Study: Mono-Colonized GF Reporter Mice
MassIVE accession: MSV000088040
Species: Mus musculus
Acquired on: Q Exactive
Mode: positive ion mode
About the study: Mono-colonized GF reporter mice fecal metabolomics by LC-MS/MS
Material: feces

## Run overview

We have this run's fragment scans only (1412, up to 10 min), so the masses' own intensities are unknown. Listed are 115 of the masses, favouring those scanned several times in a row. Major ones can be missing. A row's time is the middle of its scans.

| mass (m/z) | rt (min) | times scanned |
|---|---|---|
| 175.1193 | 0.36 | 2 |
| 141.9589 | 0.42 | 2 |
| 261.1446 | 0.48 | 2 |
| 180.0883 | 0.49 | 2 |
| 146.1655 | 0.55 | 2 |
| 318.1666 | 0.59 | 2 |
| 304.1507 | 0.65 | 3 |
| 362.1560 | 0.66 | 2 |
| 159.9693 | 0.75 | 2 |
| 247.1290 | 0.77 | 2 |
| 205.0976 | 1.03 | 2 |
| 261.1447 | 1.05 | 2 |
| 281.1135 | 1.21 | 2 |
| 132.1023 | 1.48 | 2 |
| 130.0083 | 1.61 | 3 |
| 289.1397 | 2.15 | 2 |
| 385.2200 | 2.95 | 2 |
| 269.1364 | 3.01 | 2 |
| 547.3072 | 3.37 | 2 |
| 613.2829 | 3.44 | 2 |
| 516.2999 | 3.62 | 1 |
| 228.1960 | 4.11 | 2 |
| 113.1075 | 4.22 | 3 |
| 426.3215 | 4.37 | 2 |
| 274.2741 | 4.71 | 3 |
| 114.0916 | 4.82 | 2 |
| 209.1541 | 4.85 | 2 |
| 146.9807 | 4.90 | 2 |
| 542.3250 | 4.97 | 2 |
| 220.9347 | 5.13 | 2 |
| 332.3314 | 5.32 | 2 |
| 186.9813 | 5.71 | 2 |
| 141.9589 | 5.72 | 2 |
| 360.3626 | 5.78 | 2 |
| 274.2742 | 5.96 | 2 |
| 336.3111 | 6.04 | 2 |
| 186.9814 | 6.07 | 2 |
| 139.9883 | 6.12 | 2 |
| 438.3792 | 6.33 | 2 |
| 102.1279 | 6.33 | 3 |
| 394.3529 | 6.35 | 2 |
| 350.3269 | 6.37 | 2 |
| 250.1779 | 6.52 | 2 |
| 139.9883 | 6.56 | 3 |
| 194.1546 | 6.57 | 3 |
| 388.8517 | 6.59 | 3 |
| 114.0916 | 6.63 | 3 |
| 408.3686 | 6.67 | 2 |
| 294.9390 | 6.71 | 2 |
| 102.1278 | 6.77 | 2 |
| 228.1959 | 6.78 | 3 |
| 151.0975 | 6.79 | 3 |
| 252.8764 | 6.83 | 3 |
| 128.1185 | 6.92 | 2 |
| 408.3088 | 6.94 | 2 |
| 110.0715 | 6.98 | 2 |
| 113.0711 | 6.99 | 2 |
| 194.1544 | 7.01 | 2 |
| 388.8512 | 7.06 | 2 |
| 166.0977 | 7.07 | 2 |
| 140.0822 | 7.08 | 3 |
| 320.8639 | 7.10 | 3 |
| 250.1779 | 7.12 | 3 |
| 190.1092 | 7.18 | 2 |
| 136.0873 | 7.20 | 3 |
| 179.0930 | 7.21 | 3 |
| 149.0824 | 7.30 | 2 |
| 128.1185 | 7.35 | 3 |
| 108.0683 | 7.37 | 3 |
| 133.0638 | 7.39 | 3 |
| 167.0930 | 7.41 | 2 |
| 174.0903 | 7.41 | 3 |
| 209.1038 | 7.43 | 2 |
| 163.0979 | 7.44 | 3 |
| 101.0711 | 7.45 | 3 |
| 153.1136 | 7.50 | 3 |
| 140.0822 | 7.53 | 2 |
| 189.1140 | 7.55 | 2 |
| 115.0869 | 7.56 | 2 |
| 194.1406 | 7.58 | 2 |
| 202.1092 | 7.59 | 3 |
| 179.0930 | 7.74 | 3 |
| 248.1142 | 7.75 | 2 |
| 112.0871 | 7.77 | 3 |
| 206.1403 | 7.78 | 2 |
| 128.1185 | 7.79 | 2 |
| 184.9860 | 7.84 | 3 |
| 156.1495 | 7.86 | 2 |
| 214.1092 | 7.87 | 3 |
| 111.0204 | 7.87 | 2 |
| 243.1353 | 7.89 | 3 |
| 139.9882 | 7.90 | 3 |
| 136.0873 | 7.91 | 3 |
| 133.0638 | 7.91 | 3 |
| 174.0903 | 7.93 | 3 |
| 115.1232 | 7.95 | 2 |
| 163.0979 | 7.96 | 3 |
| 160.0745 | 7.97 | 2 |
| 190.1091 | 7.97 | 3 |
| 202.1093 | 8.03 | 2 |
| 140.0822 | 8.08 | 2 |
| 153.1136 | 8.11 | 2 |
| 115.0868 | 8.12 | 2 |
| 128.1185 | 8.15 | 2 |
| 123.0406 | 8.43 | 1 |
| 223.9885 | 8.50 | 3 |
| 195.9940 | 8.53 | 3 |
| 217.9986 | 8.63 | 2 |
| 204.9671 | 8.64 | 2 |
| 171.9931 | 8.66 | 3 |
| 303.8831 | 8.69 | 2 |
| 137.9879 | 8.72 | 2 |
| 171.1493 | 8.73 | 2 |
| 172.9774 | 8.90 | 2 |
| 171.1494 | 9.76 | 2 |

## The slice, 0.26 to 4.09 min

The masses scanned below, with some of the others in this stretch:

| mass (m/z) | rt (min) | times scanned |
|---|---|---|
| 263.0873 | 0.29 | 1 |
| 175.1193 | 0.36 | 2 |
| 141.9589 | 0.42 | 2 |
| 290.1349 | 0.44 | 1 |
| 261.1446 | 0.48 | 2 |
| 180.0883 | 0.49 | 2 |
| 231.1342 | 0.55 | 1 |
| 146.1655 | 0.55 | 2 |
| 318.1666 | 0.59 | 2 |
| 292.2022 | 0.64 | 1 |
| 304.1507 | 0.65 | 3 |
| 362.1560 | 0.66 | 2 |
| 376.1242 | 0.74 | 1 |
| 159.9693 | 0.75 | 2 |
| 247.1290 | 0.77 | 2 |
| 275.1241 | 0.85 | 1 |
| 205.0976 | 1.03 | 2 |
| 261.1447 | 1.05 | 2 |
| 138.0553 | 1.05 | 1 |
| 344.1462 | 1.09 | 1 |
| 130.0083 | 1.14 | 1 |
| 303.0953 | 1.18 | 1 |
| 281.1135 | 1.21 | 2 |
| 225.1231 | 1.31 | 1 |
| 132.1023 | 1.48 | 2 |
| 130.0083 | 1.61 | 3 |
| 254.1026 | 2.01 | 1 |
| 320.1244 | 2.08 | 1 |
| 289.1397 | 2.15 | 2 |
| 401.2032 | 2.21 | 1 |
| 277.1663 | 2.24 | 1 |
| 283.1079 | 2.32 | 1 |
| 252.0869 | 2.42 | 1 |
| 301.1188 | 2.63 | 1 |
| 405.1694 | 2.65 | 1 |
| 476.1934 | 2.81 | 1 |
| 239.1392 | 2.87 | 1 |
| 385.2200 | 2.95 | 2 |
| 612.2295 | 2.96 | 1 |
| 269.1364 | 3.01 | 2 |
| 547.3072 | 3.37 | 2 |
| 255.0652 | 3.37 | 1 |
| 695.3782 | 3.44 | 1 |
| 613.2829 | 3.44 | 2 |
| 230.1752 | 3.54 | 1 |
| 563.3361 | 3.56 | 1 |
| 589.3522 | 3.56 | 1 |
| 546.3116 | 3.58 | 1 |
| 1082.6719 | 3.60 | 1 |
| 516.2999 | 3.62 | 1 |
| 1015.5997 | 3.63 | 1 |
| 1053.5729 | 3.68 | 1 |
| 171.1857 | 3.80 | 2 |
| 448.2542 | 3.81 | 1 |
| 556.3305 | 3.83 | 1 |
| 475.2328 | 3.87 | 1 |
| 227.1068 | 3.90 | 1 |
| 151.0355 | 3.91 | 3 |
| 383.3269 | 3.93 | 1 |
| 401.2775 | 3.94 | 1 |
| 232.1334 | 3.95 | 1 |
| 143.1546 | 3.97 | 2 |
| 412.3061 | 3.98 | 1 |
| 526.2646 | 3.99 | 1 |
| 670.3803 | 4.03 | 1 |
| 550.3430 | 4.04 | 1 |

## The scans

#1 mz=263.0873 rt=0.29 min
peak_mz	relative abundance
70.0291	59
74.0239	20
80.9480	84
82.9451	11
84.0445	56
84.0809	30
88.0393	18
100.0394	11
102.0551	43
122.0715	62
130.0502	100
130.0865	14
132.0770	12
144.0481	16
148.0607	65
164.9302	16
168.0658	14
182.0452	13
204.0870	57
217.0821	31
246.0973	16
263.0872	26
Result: Ion formula C9H15N2O7+; adduct and structure open. Confidence 1.00.
Peak formulas, by exact mass:
70.0291 C3H4NO+
74.0239 C2H4NO2+
84.0445 C4H6NO+
84.0809 C5H10N+
88.0393 C3H6NO2+
100.0394 C4H6NO2+
102.0551 C4H8NO2+
130.0502 C5H8NO3+
130.0865 C6H12NO2+
148.0607 C5H10NO4+
168.0658 C8H10NO3+ (CH5NO4 lost)
182.0452 C8H8NO4+
204.0870 C8H14NO5+ (CHNO2 lost)
217.0821 C8H13N2O5+ (CH2O2 lost)
263.0872 precursor

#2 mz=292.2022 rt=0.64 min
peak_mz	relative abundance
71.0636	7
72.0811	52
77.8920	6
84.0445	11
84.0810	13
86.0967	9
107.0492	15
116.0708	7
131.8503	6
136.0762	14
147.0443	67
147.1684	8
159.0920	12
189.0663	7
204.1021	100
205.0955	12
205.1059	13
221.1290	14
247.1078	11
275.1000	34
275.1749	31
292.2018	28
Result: C16H26N3O2+; most likely C16H25N3O2 as [M+H]+. No structure assigned. Confidence 0.93.
Peak formulas, by exact mass:
72.0811 C4H10N+
84.0445 C4H6NO+
84.0810 C5H10N+
86.0967 C5H12N+
107.0492 C7H7O+
116.0708 C5H10NO2+
136.0762 C8H10NO+
147.0443 C9H7O2+
159.0920 C10H11N2+
204.1021 C12H14NO2+ (C4H12N2 lost)
221.1290 C12H17N2O2+ (C4H9N lost)
275.1749 C16H23N2O2+ (NH3 lost)
292.2018 precursor
Candidates for C16H25N3O2 [M+H]+, with the chance of each:
NCCCCNCCCNC(=O)C=Cc1ccc(O)cc1 (in silico) (12%)
p-Coumaroyl spermidine, NCCCNCCCCNC(=O)C=Cc1ccc(O)cc1 (5%)
NCCCCNCCCNC(=O)C=Cc1cccc(O)c1 (in silico) (5%)
NCCCNCCCCNC(=O)C=Cc1cccc(O)c1 (5%)
something else (73%)

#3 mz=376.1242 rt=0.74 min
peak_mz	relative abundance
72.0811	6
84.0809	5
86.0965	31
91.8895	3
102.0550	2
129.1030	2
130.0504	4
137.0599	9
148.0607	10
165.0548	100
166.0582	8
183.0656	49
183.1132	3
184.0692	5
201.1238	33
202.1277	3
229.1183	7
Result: Ion formula C15H22NO10+; adduct and structure open. Confidence 1.00. Class: Organooxygen compounds.
Peak formulas, by exact mass:
137.0599 C8H9O2+
165.0548 C9H9O3+
183.0656 C9H11O4+

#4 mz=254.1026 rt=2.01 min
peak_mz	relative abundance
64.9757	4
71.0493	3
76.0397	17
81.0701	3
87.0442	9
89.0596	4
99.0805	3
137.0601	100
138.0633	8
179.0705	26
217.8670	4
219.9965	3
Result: C12H16NO5+; most likely C12H15NO5 as [M+H]+. No structure assigned. Confidence 0.96. Class: Carboxylic acids and derivatives.
Peak formulas, by exact mass:
76.0397 C2H6NO2+
87.0442 C4H7O2+
137.0601 C8H9O2+
179.0705 C10H11O3+ (C2H5NO2 lost)
Candidates for C12H15NO5 [M+H]+, with the chance of each:
2-[3-(4-hydroxy-3-methoxyphenyl)propanoylamino]acetic acid, COc1cc(CCC(=O)NCC(=O)O)ccc1O (in silico) (15%)
something else (85%)

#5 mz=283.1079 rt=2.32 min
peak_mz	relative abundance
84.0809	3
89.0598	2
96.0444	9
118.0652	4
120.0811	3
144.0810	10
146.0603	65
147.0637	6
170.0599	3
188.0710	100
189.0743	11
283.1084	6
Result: Ion formula C16H15N2O3+; adduct and structure open. Confidence 0.94.
Peak formulas, by exact mass:
96.0444 C5H6NO+
118.0652 C8H8N+
144.0810 C10H10N+
146.0603 C9H8NO+
188.0710 C11H10NO2+ (C5H5NO lost)
283.1084 precursor
Candidates for C16H15N2O3 [M]+, with the chance of each:
O=C(O)C(Cc1c[nH]c2ccccc12)[n+]1cccc(O)c1 (in silico) (23%)
something else (77%)

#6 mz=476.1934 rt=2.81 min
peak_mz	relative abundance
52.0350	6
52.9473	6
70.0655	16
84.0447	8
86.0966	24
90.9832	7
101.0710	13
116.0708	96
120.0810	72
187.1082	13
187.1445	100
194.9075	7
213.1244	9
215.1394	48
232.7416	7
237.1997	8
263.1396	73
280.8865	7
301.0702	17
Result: Formula candidates: C25H26N5O5+ 0.18. Fragments with one fitting formula: 120.0810 C8H10N+, 116.0708 C5H10NO2+, 101.0710 C4H9N2O+, 86.0966 C5H12N+, 84.0447 C4H6NO+, 70.0655 C4H8N+. Often a marker: 120.0810 (phenylalanine immonium), 86.0966 (leucine or isoleucine immonium), 70.0655 (proline immonium); isomers are possible.

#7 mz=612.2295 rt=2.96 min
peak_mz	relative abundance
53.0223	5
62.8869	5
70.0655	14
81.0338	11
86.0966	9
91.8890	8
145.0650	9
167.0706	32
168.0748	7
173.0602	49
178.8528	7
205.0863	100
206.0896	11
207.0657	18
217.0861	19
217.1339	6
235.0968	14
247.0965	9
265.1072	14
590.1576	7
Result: C28H38NO14+; most likely C28H34O14 as [M+NH4]+. No structure assigned. Confidence 0.97. Class: Lignan glycosides.
Peak formulas, by exact mass:
81.0338 C5H5O+
145.0650 C10H9O+
167.0706 C9H11O3+
173.0602 C11H9O2+
205.0863 C12H13O3+
207.0657 C11H11O4+
217.0861 C13H13O3+
235.0968 C13H15O4+
247.0965 C14H15O4+
265.1072 C14H17O5+
Candidates for C28H34O14 [M+NH4]+, with the chance of each:
COc1cc(C2OCC3C(c4cc(OC)c(OC5OC(C(=O)O)C(O)C(O)C5O)c(OC)c4)OCC23)cc(OC)c1O (in silico) (10%)
something else (90%)

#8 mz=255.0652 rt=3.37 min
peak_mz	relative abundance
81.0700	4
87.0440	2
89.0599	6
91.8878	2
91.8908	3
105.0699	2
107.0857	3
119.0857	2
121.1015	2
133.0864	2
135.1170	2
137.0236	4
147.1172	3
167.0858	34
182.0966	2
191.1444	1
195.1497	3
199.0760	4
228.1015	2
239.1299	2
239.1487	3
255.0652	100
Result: C15H11O4+; most likely C15H10O4 as [M+H]+. No structure assigned. Confidence 0.91.
Peak formulas, by exact mass:
137.0236 C7H5O3+
167.0858 C13H11+ (C2O4 lost)
199.0760 C13H11O2+ (C2O2 lost)
255.0652 precursor
Candidates for C15H10O4 [M+H]+, with the chance of each:
Daidzein, O=c1c(-c2ccc(O)cc2)coc2cc(O)ccc12 (36%)
something else (64%)

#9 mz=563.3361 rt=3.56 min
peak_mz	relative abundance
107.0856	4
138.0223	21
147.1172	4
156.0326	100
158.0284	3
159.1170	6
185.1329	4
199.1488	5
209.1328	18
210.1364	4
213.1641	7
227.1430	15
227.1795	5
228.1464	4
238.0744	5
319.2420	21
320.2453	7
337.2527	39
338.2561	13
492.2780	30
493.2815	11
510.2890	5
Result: Likely CC(CCC(=O)NC(CO)CS(=O)(=O)O)C1CCC2C3C(O)CC4CC(O)CCC4(C)C3CC(O)C12C (C27H47NO8S, [M+NH4]+). Confidence 0.70. Class: Steroids and steroid derivatives.
Peak formulas, by exact mass:
107.0856 C8H11+
138.0223 C3H8NO3S+
156.0326 C3H10NO4S+
159.1170 C12H15+
199.1488 C15H19+
213.1641 C16H21+
227.1430 C16H19O+
227.1795 C17H23+
238.0744 C8H16NO5S+
492.2780 C27H42NO5S+
510.2890 C27H44NO6S+ (2 H2O + NH3 lost)
Candidates for C27H47NO8S [M+NH4]+, with the chance of each:
CC(CCC(=O)NC(CO)CS(=O)(=O)O)C1CCC2C3C(O)CC4CC(O)CCC4(C)C3CC(O)C12C (70%)
something else (30%)

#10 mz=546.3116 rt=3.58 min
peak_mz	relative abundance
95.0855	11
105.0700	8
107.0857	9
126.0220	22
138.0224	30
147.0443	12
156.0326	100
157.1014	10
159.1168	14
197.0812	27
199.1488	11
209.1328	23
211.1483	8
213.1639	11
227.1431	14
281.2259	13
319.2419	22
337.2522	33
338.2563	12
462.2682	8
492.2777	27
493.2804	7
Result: Elutes with scan 9, and together they fit one molecule, C27H47NO8S, as [M+NH4]+ there and [M+H]+ here. That would make the ion C27H48NO8S+.
Peak formulas, by exact mass:
95.0855 C7H11+
105.0700 C8H9+
107.0857 C8H11+
126.0220 C2H8NO3S+
138.0224 C3H8NO3S+
147.0443 C9H7O2+
156.0326 C3H10NO4S+
157.1014 C12H13+
159.1168 C12H15+
197.0812 C10H13O4+
199.1488 C15H19+
209.1328 C16H17+
211.1483 C16H19+
213.1639 C16H21+
227.1431 C16H19O+
281.2259 C21H29+
319.2419 C24H31+
337.2522 C24H33O+
462.2682 C26H40NO4S+
492.2777 C27H42NO5S+ (3 H2O lost)
Candidates for C27H47NO8S [M+H]+, with the chance of each:
CC(CCC(=O)NC(CO)CS(=O)(=O)O)C1CCC2C3C(O)CC4CC(O)CCC4(C)C3CC(O)C12C (45%)
CC(CCC(=O)NCC(O)CS(=O)(=O)O)C1CCC2C3C(O)CC4CC(O)CCC4(C)C3CC(O)C12C (in silico) (7%)
something else (48%)

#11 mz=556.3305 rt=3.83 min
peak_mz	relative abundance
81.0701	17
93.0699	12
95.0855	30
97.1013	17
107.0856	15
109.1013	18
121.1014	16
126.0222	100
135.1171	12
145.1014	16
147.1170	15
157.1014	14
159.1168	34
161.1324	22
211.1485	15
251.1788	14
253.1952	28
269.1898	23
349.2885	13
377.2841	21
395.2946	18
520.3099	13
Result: Level 3: related to the [M+H]+ ion of (((3a,7a)-3,7-dihydroxy-12-oxo-24-oxocholan-24-yl)amino)ethanesulfonic acid, CC(CCC(=O)NCCS(=O)(=O)O)C1CCC2C3C(O)CC4CC(O)CCC4(C)C3CC(=O)C12C, with +C3H6 (+42.0470 Da). 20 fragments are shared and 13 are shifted. Formula C29H49NO7S, [M+H]+. The link is tentative.
Peak formulas, by exact mass:
81.0701 C6H9+
93.0699 C7H9+
95.0855 C7H11+
97.1013 C7H13+
107.0856 C8H11+
109.1013 C8H13+
121.1014 C9H13+
126.0222 C2H8NO3S+
135.1171 C10H15+
145.1014 C11H13+
147.1170 C11H15+
157.1014 C12H13+
159.1168 C12H15+
161.1324 C12H17+
211.1485 C16H19+
253.1952 C19H25+
269.1898 C19H25O+
349.2885 C26H37+
377.2841 C27H37O+
395.2946 C27H39O2+

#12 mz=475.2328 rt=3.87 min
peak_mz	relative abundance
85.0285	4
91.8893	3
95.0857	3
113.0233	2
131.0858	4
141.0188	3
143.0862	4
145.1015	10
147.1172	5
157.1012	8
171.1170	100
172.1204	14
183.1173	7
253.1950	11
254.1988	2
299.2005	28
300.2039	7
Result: C26H35O8+; most likely C26H34O8 as [M+H]+. No structure assigned. Confidence 0.90.
Peak formulas, by exact mass:
85.0285 C4H5O2+
131.0858 C10H11+
145.1015 C11H13+
147.1172 C11H15+
157.1012 C12H13+
171.1170 C13H15+
183.1173 C14H15+
253.1950 C19H25+
299.2005 C20H27O2+

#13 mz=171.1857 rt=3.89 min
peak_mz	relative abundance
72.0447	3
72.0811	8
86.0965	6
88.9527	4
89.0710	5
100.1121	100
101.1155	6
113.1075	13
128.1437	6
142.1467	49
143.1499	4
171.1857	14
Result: C10H23N2+; most likely C10H22N2 as [M+H]+. No structure assigned. Confidence 0.89.
Peak formulas, by exact mass:
72.0811 C4H10N+ (C6H13N lost)
86.0965 C5H12N+ (C5H11N lost)
100.1121 C6H14N+ (C4H9N lost)
113.1075 C6H13N2+ (C4H10 lost)
128.1437 C8H18N+ (C2H5N lost)
171.1857 precursor
Candidates for C10H22N2 [M+H]+, with the chance of each:
N,N,N',N'-tetraethylethene-1,2-diamine, CCN(C=CN(CC)CC)CC (17%)
something else (83%)

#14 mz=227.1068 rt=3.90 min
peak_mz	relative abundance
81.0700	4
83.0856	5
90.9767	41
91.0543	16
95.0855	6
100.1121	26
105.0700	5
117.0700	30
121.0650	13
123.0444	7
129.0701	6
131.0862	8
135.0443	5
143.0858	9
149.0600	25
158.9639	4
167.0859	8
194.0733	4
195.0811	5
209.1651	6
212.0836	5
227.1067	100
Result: C15H15O2+; most likely C15H14O2 as [M+H]+. No structure assigned. Confidence 0.72.
Peak formulas, by exact mass:
81.0700 C6H9+
91.0543 C7H7+
95.0855 C7H11+
105.0700 C8H9+
117.0700 C9H9+
121.0650 C8H9O+
123.0444 C7H7O2+
129.0701 C10H9+ (C5H6O2 lost)
131.0862 C10H11+ (C5H4O2 lost)
135.0443 C8H7O2+ (C7H8 lost)
143.0858 C11H11+ (C4H4O2 lost)
149.0600 C9H9O2+ (C6H6 lost)
167.0859 C13H11+ (C2H4O2 lost)
195.0811 C14H11O+ (CH4O lost)
212.0836 C14H12O2+•
227.1067 precursor
Candidates for C15H14O2 [M+H]+, with the chance of each:
Pinosylvin methyl ether, COc1cc(O)cc(C=Cc2ccccc2)c1 (47%)
something else (53%)

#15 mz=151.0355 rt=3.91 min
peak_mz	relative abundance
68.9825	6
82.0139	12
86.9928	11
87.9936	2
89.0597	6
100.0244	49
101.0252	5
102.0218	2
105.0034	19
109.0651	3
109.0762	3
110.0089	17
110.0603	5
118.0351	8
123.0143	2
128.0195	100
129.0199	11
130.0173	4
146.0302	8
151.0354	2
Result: Probably not a sample metabolite as such: magnesium adduct ion, MgC5H7N2O2+. Confidence 0.79.

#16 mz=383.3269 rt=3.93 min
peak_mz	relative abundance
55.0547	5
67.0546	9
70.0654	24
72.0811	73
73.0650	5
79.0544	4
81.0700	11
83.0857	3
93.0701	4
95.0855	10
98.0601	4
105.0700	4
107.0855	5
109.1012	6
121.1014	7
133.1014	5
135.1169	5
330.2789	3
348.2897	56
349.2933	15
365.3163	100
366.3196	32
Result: C22H43N2O3+; most likely C22H42N2O3 as [M+H]+. No structure assigned. Confidence 0.97.
Peak formulas, by exact mass:
55.0547 C4H7+
67.0546 C5H7+
70.0654 C4H8N+
72.0811 C4H10N+
73.0650 C4H9O+
79.0544 C6H7+
81.0700 C6H9+
93.0701 C7H9+
95.0855 C7H11+
98.0601 C5H8NO+
107.0855 C8H11+
109.1012 C8H13+
121.1014 C9H13+
133.1014 C10H13+
135.1169 C10H15+
348.2897 C22H38NO2+ (H2O + NH3 lost)
365.3163 C22H41N2O2+ (H2O lost)

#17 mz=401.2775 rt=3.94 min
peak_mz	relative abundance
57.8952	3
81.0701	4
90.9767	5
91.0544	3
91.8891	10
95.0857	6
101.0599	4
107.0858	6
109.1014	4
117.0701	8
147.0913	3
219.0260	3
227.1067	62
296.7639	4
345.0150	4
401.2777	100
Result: Ion formula C22H38N2NaO3+; adduct and structure open. Another ion of the same compound would help confirm this.

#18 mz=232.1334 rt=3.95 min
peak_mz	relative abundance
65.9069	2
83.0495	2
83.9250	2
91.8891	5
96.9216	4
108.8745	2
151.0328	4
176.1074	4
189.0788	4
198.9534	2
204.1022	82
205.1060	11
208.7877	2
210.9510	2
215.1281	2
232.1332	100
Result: C14H18NO2+; most likely C14H17NO2 as [M+H]+. No structure assigned. A better scan would help confirm this. Confidence 0.74.
Peak formulas, by exact mass:
176.1074 C11H14NO+ (C3H4O lost)
204.1022 C12H14NO2+ (C2H4 lost)
232.1332 precursor

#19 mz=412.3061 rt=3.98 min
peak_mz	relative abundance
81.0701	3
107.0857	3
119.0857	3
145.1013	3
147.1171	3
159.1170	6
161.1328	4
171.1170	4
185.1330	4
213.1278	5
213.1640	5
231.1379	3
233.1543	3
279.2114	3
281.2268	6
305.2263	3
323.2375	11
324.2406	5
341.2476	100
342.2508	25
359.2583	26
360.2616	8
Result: Tentatively Norcholic acid, CC(CC(=O)O)C1CCC2C3C(O)CC4CC(O)CCC4(C)C3CC(O)C12C (C23H38O5, [M+NH4]+). Confidence 0.53. Class: Steroids and steroid derivatives.
Peak formulas, by exact mass:
159.1170 C12H15+
161.1328 C12H17+
171.1170 C13H15+
213.1278 C15H17O+
213.1640 C16H21+
281.2268 C21H29+
323.2375 C23H31O+
341.2476 C23H33O2+
359.2583 C23H35O3+ (2 H2O + NH3 lost)
Candidates for C23H38O5 [M+NH4]+, with the chance of each:
Norcholic acid, CC(CC(=O)O)C1CCC2C3C(O)CC4CC(O)CCC4(C)C3CC(O)C12C (53%)
CC(CCC(=O)O)C1CCC2C1C(O)CC1C2C(O)CC2CC(O)CCC21C (8%)
CC(CCC(=O)O)C1CCC2C3C(O)CC4CC(O)CCC4C3CC(O)C12C (5%)
Noravicholic acid, CC(CC(=O)O)C1C(O)CC2C3C(O)CC4CC(O)CCC4(C)C3CCC21C (4%)
CC(CCC(=O)O)C1C(O)CC2C1CCC1C2C(O)CC2CC(O)CCC21C (4%)
something else (26%)

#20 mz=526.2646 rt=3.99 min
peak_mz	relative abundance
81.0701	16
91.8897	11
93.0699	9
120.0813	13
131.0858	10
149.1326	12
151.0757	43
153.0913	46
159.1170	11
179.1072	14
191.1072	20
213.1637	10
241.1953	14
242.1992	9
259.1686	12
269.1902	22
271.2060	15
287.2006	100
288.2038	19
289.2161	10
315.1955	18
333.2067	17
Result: Ion formula probably C26H40NO10+. Confidence 0.86.
Peak formulas, by exact mass:
81.0701 C6H9+
93.0699 C7H9+
131.0858 C10H11+
149.1326 C11H17+
151.0757 C9H11O2+
153.0913 C9H13O2+
159.1170 C12H15+
179.1072 C11H15O2+
191.1072 C12H15O2+
213.1637 C16H21+
241.1953 C18H25+
259.1686 C17H23O2+
269.1902 C19H25O+
271.2060 C19H27O+
287.2006 C19H27O2+
289.2161 C19H29O2+
315.1955 C20H27O3+
333.2067 C20H29O4+

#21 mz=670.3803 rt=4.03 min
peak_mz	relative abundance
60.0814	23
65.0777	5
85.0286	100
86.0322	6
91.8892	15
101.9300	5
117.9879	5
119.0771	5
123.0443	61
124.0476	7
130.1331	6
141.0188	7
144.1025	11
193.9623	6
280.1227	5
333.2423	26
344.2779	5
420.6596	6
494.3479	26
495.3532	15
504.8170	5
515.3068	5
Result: C34H56NO12+; most likely C34H55NO12 as [M+H]+. No structure assigned. Confidence 0.89. Class: Fatty Acyls.
Peak formulas, by exact mass:
60.0814 C3H10N+
85.0286 C4H5O2+
123.0443 C7H7O2+
141.0188 C6H5O4+
144.1025 C7H14NO2+
333.2423 C21H33O3+
494.3479 C28H48NO6+
495.3532 C25H51O9+
515.3068 C23H47O12+
Candidates for C34H55NO12 [M+H]+, with the chance of each:
C[N+](C)(C)CC(CC(=O)[O-])OC(=O)CCCCCCCCCCCCCCc1cc(O)cc(OC2OC(C(=O)O)C(O)C(O)C2O)c1 (in silico) (22%)
something else (78%)

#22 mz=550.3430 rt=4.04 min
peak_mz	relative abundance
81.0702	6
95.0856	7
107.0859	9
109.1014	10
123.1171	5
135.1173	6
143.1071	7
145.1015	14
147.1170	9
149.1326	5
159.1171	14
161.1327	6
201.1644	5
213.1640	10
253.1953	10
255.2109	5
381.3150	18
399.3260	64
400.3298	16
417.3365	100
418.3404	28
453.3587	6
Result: Ion formula C27H52NO8S+; adduct and structure open.

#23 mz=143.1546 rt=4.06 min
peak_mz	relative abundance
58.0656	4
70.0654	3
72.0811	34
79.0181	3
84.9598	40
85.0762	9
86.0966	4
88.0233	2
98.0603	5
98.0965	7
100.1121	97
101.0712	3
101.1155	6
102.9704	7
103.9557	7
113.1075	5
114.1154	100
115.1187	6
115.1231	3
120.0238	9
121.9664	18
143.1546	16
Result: C8H19N2+; most likely C8H18N2 as [M+H]+. No structure assigned. Confidence 0.74.
Peak formulas, by exact mass:
72.0811 C4H10N+ (C4H9N lost)
85.0762 C4H9N2+ (C4H10 lost)
98.0965 C6H12N+ (C2H7N lost)
100.1121 C6H14N+ (C2H5N lost)
113.1075 C6H13N2+ (C2H6 lost)
143.1546 precursor

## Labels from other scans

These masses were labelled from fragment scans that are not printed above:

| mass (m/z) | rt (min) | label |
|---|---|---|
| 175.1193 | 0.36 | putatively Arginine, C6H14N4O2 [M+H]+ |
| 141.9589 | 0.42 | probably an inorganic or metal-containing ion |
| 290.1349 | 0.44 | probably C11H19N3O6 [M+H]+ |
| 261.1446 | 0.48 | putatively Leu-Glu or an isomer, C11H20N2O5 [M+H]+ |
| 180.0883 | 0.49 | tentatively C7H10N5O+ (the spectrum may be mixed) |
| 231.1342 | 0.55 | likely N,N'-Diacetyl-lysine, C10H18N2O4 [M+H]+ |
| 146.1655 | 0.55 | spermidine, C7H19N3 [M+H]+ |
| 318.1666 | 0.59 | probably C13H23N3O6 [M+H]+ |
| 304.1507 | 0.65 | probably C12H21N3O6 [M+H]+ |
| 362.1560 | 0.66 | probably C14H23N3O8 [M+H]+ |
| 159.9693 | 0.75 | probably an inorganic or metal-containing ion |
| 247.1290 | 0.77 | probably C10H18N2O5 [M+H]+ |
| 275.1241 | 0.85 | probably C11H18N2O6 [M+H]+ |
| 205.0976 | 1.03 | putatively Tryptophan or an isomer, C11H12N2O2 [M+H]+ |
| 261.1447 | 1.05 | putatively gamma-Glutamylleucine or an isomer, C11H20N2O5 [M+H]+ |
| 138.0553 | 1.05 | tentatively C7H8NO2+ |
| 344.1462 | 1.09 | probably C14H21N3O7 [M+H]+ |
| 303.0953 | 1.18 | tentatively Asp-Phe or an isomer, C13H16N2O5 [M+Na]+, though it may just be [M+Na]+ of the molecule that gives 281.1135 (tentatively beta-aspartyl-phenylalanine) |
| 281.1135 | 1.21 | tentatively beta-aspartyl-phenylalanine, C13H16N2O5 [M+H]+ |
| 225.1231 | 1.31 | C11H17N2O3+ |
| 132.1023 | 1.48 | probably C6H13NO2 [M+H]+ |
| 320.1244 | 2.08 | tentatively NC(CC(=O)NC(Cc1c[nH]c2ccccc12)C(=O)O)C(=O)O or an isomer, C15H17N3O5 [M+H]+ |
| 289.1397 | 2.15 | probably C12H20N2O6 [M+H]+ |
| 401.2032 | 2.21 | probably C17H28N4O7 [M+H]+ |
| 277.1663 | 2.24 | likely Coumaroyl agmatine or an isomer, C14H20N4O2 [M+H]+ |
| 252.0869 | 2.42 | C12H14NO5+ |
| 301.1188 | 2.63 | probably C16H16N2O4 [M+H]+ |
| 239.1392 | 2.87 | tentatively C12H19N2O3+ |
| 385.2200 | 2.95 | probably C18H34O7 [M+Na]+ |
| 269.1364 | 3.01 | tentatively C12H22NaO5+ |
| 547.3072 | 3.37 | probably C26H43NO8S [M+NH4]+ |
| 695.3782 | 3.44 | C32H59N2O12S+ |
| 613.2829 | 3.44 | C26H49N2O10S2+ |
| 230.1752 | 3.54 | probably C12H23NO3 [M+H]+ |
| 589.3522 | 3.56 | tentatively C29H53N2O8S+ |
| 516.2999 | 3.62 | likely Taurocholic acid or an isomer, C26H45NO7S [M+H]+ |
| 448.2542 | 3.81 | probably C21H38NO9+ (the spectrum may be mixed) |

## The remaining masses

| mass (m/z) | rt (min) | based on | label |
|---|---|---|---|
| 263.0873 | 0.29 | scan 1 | C9H15N2O7+ |
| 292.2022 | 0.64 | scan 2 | probably C16H25N3O2 [M+H]+ |
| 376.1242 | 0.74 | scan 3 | C15H22NO10+ |
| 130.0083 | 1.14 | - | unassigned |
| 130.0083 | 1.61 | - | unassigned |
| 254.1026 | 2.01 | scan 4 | probably C12H15NO5 [M+H]+ |
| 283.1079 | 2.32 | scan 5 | C16H15N2O3+ |
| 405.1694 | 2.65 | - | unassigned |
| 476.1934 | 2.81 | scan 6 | unassigned |
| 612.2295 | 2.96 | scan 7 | probably C28H34O14 [M+NH4]+ |
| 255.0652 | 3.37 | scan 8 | probably C15H10O4 [M+H]+ |
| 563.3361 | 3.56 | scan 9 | likely CC(CCC(=O)NC(CO)CS(=O)(=O)O)C1CCC2C3C(O)CC4CC(O)CCC4(C)C3CC(O)C12C, C27H47NO8S [M+NH4]+ |
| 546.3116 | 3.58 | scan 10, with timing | probably [M+H]+ of the molecule that gives 563.3361 (C27H47NO8S) |
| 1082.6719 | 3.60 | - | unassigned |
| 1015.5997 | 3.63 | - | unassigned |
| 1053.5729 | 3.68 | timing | probably [2M+Na]+ of the molecule that gives 516.2999 (likely Taurocholic acid or an isomer) |
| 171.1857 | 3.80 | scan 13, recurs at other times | probably C10H22N2 [M+H]+ (perhaps background, or a peak's tail) |
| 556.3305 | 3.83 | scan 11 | probably C29H49NO7S [M+H]+ |
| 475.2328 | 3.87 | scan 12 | probably C26H34O8 [M+H]+ |
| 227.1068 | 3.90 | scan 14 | probably C15H14O2 [M+H]+ |
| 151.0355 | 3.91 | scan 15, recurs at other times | probably a magnesium adduct ion (perhaps background, or a peak's tail) |
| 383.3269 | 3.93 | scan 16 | probably C22H42N2O3 [M+H]+ |
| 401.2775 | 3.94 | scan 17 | probably C22H38N2NaO3+ |
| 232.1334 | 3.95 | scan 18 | probably C14H17NO2 [M+H]+ |
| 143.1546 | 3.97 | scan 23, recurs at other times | probably C8H18N2 [M+H]+ (perhaps background, or a peak's tail) |
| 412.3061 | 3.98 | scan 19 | tentatively Norcholic acid, C23H38O5 [M+NH4]+ |
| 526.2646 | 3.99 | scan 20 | tentatively C26H40NO10+ |
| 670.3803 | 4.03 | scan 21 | probably C34H55NO12 [M+H]+ |
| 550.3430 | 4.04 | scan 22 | probably C27H52NO8S+ |

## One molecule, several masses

- At 3.56 min, 2 masses probably come from one molecule, likely CC(CCC(=O)NC(CO)CS(=O)(=O)O)C1CCC2C3C(O)CC4CC(O)CCC4(C)C3CC(O)C12C (C27H47NO8S): 563.3361 [M+NH4]+ and 546.3116 [M+H]+.
- At 3.62 min, 2 masses probably come from one molecule, likely Taurocholic acid or an isomer (C26H45NO7S): 516.2999 [M+H]+ and 1053.5729 [2M+Na]+.